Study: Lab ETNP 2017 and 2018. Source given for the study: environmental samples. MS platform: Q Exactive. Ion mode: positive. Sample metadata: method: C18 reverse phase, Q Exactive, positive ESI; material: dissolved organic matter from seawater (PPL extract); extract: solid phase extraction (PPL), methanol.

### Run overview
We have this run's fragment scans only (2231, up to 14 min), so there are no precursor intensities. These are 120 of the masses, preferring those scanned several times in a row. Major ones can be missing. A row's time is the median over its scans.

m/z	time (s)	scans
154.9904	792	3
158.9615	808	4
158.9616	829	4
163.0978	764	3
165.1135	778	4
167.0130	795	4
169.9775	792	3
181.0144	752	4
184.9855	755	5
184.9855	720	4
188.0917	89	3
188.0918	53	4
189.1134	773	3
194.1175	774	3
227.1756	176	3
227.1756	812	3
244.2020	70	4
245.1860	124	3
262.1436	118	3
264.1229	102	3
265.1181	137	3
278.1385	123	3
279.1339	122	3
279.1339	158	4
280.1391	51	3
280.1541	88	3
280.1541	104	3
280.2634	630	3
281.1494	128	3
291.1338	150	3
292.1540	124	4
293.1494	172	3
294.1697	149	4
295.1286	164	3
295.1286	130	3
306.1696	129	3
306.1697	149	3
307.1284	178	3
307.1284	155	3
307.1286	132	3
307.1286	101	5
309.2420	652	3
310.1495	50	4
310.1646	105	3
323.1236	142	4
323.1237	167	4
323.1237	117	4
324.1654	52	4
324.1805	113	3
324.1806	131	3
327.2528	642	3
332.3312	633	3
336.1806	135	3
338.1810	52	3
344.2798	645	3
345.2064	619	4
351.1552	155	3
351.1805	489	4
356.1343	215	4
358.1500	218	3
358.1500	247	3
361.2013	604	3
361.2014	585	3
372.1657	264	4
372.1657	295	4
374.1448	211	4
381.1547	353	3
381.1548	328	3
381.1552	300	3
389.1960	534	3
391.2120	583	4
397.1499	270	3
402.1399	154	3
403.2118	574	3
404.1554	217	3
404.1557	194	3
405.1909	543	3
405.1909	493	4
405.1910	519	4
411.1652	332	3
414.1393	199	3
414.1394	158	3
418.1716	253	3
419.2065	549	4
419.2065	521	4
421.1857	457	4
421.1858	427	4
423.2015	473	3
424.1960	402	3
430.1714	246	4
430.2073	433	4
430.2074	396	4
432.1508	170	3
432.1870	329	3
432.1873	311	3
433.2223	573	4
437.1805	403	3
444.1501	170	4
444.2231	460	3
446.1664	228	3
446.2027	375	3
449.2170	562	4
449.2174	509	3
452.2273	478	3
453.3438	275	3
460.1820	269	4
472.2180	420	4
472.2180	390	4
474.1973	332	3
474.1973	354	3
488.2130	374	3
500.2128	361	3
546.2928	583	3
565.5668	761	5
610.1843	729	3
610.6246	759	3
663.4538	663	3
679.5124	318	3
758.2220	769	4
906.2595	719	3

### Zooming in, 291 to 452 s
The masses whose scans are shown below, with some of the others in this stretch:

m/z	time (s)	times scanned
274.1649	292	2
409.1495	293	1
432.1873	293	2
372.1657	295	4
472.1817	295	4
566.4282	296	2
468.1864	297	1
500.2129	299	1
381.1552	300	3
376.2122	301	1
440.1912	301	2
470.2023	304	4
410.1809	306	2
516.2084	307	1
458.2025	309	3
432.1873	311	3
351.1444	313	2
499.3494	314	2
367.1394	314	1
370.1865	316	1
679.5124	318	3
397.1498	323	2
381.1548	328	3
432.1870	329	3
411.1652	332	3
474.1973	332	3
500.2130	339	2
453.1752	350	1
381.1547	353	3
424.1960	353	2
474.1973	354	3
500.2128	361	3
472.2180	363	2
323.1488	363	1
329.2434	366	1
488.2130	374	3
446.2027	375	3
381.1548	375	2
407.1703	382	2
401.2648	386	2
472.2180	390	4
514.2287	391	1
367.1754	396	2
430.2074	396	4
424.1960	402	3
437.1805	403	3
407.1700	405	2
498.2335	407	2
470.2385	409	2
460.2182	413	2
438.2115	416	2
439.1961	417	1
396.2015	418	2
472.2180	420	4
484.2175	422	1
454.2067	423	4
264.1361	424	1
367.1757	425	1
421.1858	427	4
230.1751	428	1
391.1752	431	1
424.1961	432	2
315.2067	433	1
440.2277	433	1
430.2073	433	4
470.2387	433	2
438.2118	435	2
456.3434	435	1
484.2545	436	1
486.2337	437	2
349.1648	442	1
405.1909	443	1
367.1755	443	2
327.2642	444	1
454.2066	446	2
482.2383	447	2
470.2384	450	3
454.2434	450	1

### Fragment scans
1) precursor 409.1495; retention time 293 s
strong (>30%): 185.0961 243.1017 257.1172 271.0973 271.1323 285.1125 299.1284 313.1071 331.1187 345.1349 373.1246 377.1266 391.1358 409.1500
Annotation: C20H25O9+; most likely C20H24O9 as [M+H]+. No structure assigned.
Assigned peaks: 185.0961 C13H13O+; 243.1017 C15H15O3+ (loss of C5H10O6); 257.1172 C16H17O3+ (loss of C4H8O6); 271.0973 C16H15O4+ (loss of C4H10O5); 271.1323 C17H19O3+ (loss of C3H6O6); 285.1125 C17H17O4+ (loss of C3H8O5); 299.1284 C18H19O4+ (loss of C2H6O5); 313.1071 C18H17O5+; 331.1187 C18H19O6+ (loss of C2H6O3); 345.1349 C19H21O6+ (loss of CH2O2 + H2O); 409.1500 C20H25O9+ (precursor)

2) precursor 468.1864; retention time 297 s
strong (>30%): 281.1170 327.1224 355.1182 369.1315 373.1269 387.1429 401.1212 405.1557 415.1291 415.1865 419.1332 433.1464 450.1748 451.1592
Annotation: Likely metal adduct ion.

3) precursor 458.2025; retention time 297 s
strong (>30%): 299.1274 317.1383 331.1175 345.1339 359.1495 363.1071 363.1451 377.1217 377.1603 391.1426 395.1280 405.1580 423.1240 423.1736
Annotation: Ion formula C21H32NO10+; adduct and structure open.
Assigned peaks: 299.1274 C18H19O4+; 317.1383 C18H21O5+; 331.1175 C18H19O6+; 345.1339 C19H21O6+; 359.1495 C20H23O6+; 363.1071 C18H19O8+; 363.1451 C19H23O7+; 377.1217 C19H21O8+; 377.1603 C20H25O7+

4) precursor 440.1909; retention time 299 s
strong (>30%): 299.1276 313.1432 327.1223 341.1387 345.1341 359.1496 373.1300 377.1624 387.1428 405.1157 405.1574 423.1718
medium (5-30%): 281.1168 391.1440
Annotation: C21H30NO9+; most likely C21H26O9 as [M+NH4]+. No structure assigned.
Assigned peaks: 281.1168 C18H17O3+; 299.1276 C18H19O4+; 313.1432 C19H21O4+; 327.1223 C19H19O5+; 341.1387 C20H21O5+; 345.1341 C19H21O6+; 359.1496 C20H23O6+; 373.1300 C20H21O7+; 387.1428 C21H23O7+ (loss of 2 H2O + NH3)

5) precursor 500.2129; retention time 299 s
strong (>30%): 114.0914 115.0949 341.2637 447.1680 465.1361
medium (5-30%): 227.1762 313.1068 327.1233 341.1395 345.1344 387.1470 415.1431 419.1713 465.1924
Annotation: Ion formula C23H34NO11+; adduct and structure open.

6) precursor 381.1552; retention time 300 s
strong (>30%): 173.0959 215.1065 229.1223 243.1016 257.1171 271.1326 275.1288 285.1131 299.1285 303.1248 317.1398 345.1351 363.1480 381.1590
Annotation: C19H25O8+; most likely C19H24O8 as [M+H]+. No structure assigned.
Assigned peaks: 173.0959 C12H13O+; 215.1065 C14H15O2+ (loss of C5H10O6); 229.1223 C15H17O2+ (loss of C4H8O6); 243.1016 C15H15O3+ (loss of C4H10O5); 257.1171 C16H17O3+ (loss of C3H8O5); 271.1326 C17H19O3+ (loss of C2H6O5); 275.1288 C16H19O4+ (loss of C3H6O4); 285.1131 C17H17O4+; 299.1285 C18H19O4+; 317.1398 C18H21O5+ (loss of CH2O2 + H2O); 345.1351 C19H21O6+ (loss of 2 H2O)

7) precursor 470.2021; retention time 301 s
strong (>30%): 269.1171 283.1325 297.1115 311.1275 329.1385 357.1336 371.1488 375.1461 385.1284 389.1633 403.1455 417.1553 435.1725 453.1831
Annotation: Ion formula C22H32NO10+; adduct and structure open.

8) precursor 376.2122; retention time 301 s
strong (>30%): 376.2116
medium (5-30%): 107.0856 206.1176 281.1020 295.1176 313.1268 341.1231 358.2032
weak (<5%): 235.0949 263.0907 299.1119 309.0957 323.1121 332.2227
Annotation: C21H30NO5+; most likely C21H29NO5 as [M+H]+. No structure assigned.
Assigned peaks: 107.0856 C8H11+; 206.1176 C12H16NO2+ (loss of C9H14O3); 263.0907 C14H15O5+ (loss of C7H15N); 332.2227 C20H30NO3+ (loss of CO2); 358.2032 C21H28NO4+ (loss of H2O); 376.2116 C21H30NO5+ (precursor)

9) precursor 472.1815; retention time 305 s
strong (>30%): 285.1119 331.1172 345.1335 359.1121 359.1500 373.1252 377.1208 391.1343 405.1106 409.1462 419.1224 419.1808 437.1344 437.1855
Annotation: Ion formula C21H30NO11+; adduct and structure open.

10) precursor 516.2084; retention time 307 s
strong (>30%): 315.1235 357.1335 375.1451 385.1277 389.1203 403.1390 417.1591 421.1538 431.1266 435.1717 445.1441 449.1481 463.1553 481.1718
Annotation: Best ion formula, uncertain: C23H34NO12+.
Assigned peaks: 357.1335 C20H21O6+; 375.1451 C20H23O7+; 385.1277 C21H21O7+; 403.1390 C21H23O8+; 435.1717 C18H29NO11+•; 481.1718 C23H29O11+ (loss of H2O + NH3)

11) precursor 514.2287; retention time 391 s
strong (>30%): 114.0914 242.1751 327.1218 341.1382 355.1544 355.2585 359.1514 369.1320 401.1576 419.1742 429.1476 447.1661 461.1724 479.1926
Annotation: Ion formula C24H36NO11+; adduct and structure open.
Assigned peaks: 242.1751 C13H24NO3+; 355.1544 C21H23O5+; 369.1320 C21H21O6+; 401.1576 C22H25O7+; 447.1661 C23H27O9+; 479.1926 C24H31O10+ (loss of H2O + NH3)

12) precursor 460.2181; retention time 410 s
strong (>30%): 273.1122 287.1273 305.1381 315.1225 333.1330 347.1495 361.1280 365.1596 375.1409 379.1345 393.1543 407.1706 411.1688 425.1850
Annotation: Ion formula C21H34NO10+; adduct and structure open.
Assigned peaks: 315.1225 C18H19O5+; 333.1330 C18H21O6+; 347.1495 C19H23O6+; 361.1280 C19H21O7+; 365.1596 C19H25O7+; 393.1543 C20H25O8+; 407.1706 C21H27O8+ (loss of 2 H2O + NH3)

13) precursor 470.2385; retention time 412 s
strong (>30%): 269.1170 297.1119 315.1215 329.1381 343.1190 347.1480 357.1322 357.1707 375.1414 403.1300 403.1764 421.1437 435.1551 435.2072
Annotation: Ion formula C23H36NO9+; adduct and structure open. Much of the strong signal is not assigned to this ion.

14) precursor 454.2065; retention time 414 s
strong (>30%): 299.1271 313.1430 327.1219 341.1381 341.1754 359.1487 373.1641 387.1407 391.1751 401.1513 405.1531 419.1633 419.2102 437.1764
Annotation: Ion formula C22H32NO9+; adduct and structure open.
Assigned peaks: 313.1430 C19H21O4+; 327.1219 C19H19O5+; 341.1381 C20H21O5+; 341.1754 C21H25O4+; 359.1487 C20H23O6+; 373.1641 C21H25O6+; 391.1751 C21H27O7+ (loss of CH5NO2); 405.1531 C21H25O8+

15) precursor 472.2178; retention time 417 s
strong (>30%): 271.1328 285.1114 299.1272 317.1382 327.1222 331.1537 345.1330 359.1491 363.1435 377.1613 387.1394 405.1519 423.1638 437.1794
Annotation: Ion formula C22H34NO10+; adduct and structure open.
Assigned peaks: 327.1222 C19H19O5+; 331.1537 C19H23O5+; 345.1330 C19H21O6+; 359.1491 C20H23O6+; 363.1435 C19H23O7+; 377.1613 C20H25O7+; 423.1638 C21H27O9+; 437.1794 C22H29O9+ (loss of H2O + NH3)

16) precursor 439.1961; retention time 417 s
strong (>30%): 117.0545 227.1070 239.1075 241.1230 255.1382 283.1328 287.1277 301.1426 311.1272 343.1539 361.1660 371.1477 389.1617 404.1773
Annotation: Best ion formula, uncertain: C22H31O9+.
Assigned peaks: 117.0545 C5H9O3+; 227.1070 C15H15O2+; 239.1075 C16H15O2+; 241.1230 C16H17O2+ (loss of C6H14O7); 255.1382 C17H19O2+ (loss of C5H12O7); 287.1277 C17H19O4+ (loss of C5H12O5); 301.1426 C18H21O4+ (loss of C4H10O5); 311.1272 C19H19O4+; 343.1539 C20H23O5+; 361.1660 C20H25O6+ (loss of C2H6O3); 371.1477 C21H23O6+

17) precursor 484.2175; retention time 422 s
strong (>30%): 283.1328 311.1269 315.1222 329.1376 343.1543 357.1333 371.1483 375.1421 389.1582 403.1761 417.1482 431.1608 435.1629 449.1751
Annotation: C23H34NO10+; most likely C23H30O10 as [M+NH4]+. No structure assigned.
Assigned peaks: 343.1543 C20H23O5+; 357.1333 C20H21O6+; 371.1483 C21H23O6+; 375.1421 C20H23O7+; 389.1582 C21H25O7+; 403.1761 C22H27O7+; 435.1629 C22H27O9+

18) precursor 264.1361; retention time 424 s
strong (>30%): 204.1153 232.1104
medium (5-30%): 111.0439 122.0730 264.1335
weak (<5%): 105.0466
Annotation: Best ion formula, uncertain: C12H23ClNO3+.
Assigned peaks: 105.0466 C5H10Cl+ (loss of C7H13NO3); 111.0439 C6H7O2+; 122.0730 C5H13ClN+ (loss of C7H10O3); 204.1153 C10H19ClNO+ (loss of C2H4O2); 232.1104 C11H19ClNO2+ (loss of CH4O); 264.1335 C12H23ClNO3+ (precursor)

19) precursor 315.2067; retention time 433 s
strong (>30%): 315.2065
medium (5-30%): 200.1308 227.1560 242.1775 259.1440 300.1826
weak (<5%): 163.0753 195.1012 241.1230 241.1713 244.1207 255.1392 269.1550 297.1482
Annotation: Best ion formula, uncertain: C19H27N2O2+.
Assigned peaks: 163.0753 C10H11O2+ (loss of C9H16N2); 200.1308 C13H16N2+•; 241.1230 C16H17O2+ (loss of C3H10N2); 242.1775 C16H22N2+•; 244.1207 C14H16N2O2+•; 255.1392 C17H19O2+ (loss of C2H8N2); 259.1440 C15H19N2O2+ (loss of C4H8); 269.1550 C18H21O2+ (loss of CH6N2); 300.1826 C18H24N2O2+•; 315.2065 C19H27N2O2+ (precursor)

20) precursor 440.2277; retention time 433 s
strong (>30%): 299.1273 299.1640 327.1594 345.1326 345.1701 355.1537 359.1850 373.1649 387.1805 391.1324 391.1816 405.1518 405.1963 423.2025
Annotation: Ion formula C22H34NO8+; adduct and structure open.
Assigned peaks: 299.1640 C19H23O3+; 327.1594 C20H23O4+; 345.1326 C19H21O6+; 345.1701 C20H25O5+; 355.1537 C21H23O5+; 359.1850 C21H27O5+; 373.1649 C21H25O6+; 387.1805 C22H27O6+ (loss of 2 H2O + NH3); 423.2025 C22H31O8+ (loss of NH3)

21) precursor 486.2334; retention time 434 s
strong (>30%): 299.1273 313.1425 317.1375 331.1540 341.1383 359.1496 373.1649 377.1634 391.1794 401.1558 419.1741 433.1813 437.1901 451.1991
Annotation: C23H36NO10+; most likely C23H32O10 as [M+NH4]+. No structure assigned.

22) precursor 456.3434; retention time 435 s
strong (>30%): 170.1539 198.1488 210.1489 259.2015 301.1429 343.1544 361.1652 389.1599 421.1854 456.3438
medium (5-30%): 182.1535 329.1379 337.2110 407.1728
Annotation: C24H46N3O5+; most likely C24H45N3O5 as [M+H]+. No structure assigned. Much of the strong signal is not assigned to this ion.

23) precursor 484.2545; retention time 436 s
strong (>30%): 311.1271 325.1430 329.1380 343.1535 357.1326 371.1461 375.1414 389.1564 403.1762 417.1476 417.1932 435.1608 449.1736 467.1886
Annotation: Best ion formula, uncertain: C24H38NO9+. A better scan would help confirm this. Much of the strong signal is not assigned to this ion.

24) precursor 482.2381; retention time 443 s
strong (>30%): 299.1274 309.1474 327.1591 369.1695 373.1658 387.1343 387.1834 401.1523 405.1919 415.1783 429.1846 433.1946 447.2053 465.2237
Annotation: C24H36NO9+; most likely C24H32O9 as [M+NH4]+. No structure assigned.

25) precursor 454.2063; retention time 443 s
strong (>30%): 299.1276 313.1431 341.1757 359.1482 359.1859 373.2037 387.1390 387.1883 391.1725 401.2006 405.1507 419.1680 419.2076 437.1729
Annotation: Ion formula C22H32NO9+; adduct and structure open. A better scan would help confirm this.
Assigned peaks: 313.1431 C19H21O4+; 341.1757 C21H25O4+; 359.1482 C20H23O6+; 359.1859 C21H27O5+ (loss of CH5NO4); 387.1883 C18H29NO8+•; 419.1680 C22H27O8+ (loss of H2O + NH3)

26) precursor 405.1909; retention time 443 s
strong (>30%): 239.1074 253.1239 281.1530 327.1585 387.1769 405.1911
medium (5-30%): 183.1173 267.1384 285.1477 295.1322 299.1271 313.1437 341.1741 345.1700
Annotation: C22H29O7+; most likely C22H28O7 as [M+H]+. No structure assigned. Likely class: Prenol lipids.
Assigned peaks: 183.1173 C14H15+; 239.1074 C16H15O2+ (loss of C6H14O5); 267.1384 C18H19O2+ (loss of C4H10O5); 281.1530 C19H21O2+ (loss of C3H8O5); 285.1477 C18H21O3+ (loss of C4H8O4); 295.1322 C19H19O3+; 299.1271 C18H19O4+ (loss of C4H10O3); 313.1437 C19H21O4+ (loss of C3H8O3); 327.1585 C20H23O4+ (loss of C2H6O3); 341.1741 C21H25O4+ (loss of CH2O2 + H2O); 345.1700 C20H25O5+ (loss of C2H4O2); 405.1911 C22H29O7+ (precursor)

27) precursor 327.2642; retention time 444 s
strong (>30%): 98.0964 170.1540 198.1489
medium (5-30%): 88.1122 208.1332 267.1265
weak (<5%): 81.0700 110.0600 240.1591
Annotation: C18H35N2O3+; most likely C18H34N2O3 as [M+H]+. No structure assigned.
Assigned peaks: 81.0700 C6H9+; 88.1122 C5H14N+; 98.0964 C6H12N+; 110.0600 C6H8NO+; 170.1540 C10H20NO+ (loss of C8H15NO2); 198.1489 C11H20NO2+ (loss of C7H15NO); 240.1591 C13H22NO3+ (loss of C5H13N)

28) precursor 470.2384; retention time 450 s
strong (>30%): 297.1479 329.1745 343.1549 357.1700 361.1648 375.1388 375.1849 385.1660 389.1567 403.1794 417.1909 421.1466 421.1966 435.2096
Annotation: C23H36NO9+; most likely C23H32O9 as [M+NH4]+. No structure assigned. Much of the strong signal is not assigned to this ion.

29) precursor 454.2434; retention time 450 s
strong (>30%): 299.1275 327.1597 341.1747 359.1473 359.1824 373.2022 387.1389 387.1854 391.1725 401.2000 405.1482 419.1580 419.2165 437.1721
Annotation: Ion formula C23H36NO8+; adduct and structure open. A better scan would help confirm this.

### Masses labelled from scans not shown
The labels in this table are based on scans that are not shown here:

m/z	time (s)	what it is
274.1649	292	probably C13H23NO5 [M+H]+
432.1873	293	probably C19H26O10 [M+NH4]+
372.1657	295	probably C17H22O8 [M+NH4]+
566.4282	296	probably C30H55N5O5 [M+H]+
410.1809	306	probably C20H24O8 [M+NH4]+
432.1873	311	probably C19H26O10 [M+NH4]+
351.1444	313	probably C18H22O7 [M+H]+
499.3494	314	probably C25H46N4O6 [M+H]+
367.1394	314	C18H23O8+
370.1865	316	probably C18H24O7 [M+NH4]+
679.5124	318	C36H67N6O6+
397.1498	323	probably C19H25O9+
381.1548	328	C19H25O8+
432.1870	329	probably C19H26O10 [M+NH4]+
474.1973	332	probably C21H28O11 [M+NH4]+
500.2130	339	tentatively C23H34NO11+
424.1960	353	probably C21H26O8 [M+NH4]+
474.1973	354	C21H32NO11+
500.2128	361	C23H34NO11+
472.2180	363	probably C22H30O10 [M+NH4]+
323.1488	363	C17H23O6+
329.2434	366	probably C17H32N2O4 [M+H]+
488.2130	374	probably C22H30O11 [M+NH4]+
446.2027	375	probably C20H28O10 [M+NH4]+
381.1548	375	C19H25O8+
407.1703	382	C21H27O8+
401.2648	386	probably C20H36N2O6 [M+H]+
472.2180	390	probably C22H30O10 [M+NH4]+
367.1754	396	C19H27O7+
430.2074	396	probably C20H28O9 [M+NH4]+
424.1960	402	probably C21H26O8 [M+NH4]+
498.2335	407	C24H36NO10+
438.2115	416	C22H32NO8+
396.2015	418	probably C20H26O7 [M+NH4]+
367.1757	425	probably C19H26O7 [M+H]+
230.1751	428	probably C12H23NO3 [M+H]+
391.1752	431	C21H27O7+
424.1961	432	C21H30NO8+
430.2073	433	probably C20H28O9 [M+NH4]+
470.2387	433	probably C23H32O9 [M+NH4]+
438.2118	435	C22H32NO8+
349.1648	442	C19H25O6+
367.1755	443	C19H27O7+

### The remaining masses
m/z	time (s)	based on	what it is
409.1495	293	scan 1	probably C20H24O9 [M+H]+
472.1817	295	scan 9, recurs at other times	probably C21H30NO11+ (perhaps background, or a peak's tail)
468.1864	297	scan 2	probably a metal adduct ion
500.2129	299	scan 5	probably C23H34NO11+
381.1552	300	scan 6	probably C19H24O8 [M+H]+
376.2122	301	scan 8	probably C21H29NO5 [M+H]+
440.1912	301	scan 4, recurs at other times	probably C21H26O9 [M+NH4]+ (perhaps background, or a peak's tail)
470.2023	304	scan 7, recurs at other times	probably C22H32NO10+ (perhaps background, or a peak's tail)
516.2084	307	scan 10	tentatively C23H34NO12+
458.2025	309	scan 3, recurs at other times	C21H32NO10+ (perhaps background, or a peak's tail)
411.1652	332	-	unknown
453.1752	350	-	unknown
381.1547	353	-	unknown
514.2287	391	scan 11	C24H36NO11+
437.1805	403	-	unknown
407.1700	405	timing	probably [M+H]+ of the molecule that gives 424.1960 (C21H26O8)
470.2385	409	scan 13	probably C23H36NO9+ (the spectrum may be mixed)
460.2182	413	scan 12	C21H34NO10+
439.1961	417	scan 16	tentatively C22H31O9+
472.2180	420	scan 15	C22H34NO10+
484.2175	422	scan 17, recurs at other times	probably C23H30O10 [M+NH4]+ (perhaps background, or a peak's tail)
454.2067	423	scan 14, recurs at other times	C22H32NO9+ (perhaps background, or a peak's tail)
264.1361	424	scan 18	tentatively C12H23ClNO3+
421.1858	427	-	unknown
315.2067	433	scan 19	tentatively C19H27N2O2+
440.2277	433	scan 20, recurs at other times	C22H34NO8+ (perhaps background, or a peak's tail)
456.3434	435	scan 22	probably C24H45N3O5 [M+H]+ (the spectrum may be mixed)
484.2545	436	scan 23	tentatively C24H38NO9+ (the spectrum may be mixed)
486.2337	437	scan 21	probably C23H32O10 [M+NH4]+
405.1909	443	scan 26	probably C22H28O7 [M+H]+
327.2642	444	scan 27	probably C18H34N2O3 [M+H]+
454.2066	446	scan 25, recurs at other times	probably C22H32NO9+ (perhaps background, or a peak's tail)
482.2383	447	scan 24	probably C24H32O9 [M+NH4]+
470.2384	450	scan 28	probably C23H32O9 [M+NH4]+ (the spectrum may be mixed)
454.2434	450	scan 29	probably C23H36NO8+

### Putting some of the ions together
- At 402 s, 2 masses probably come from one molecule, C21H26O8: 424.1960 [M+NH4]+ and 407.1700 [M+H]+.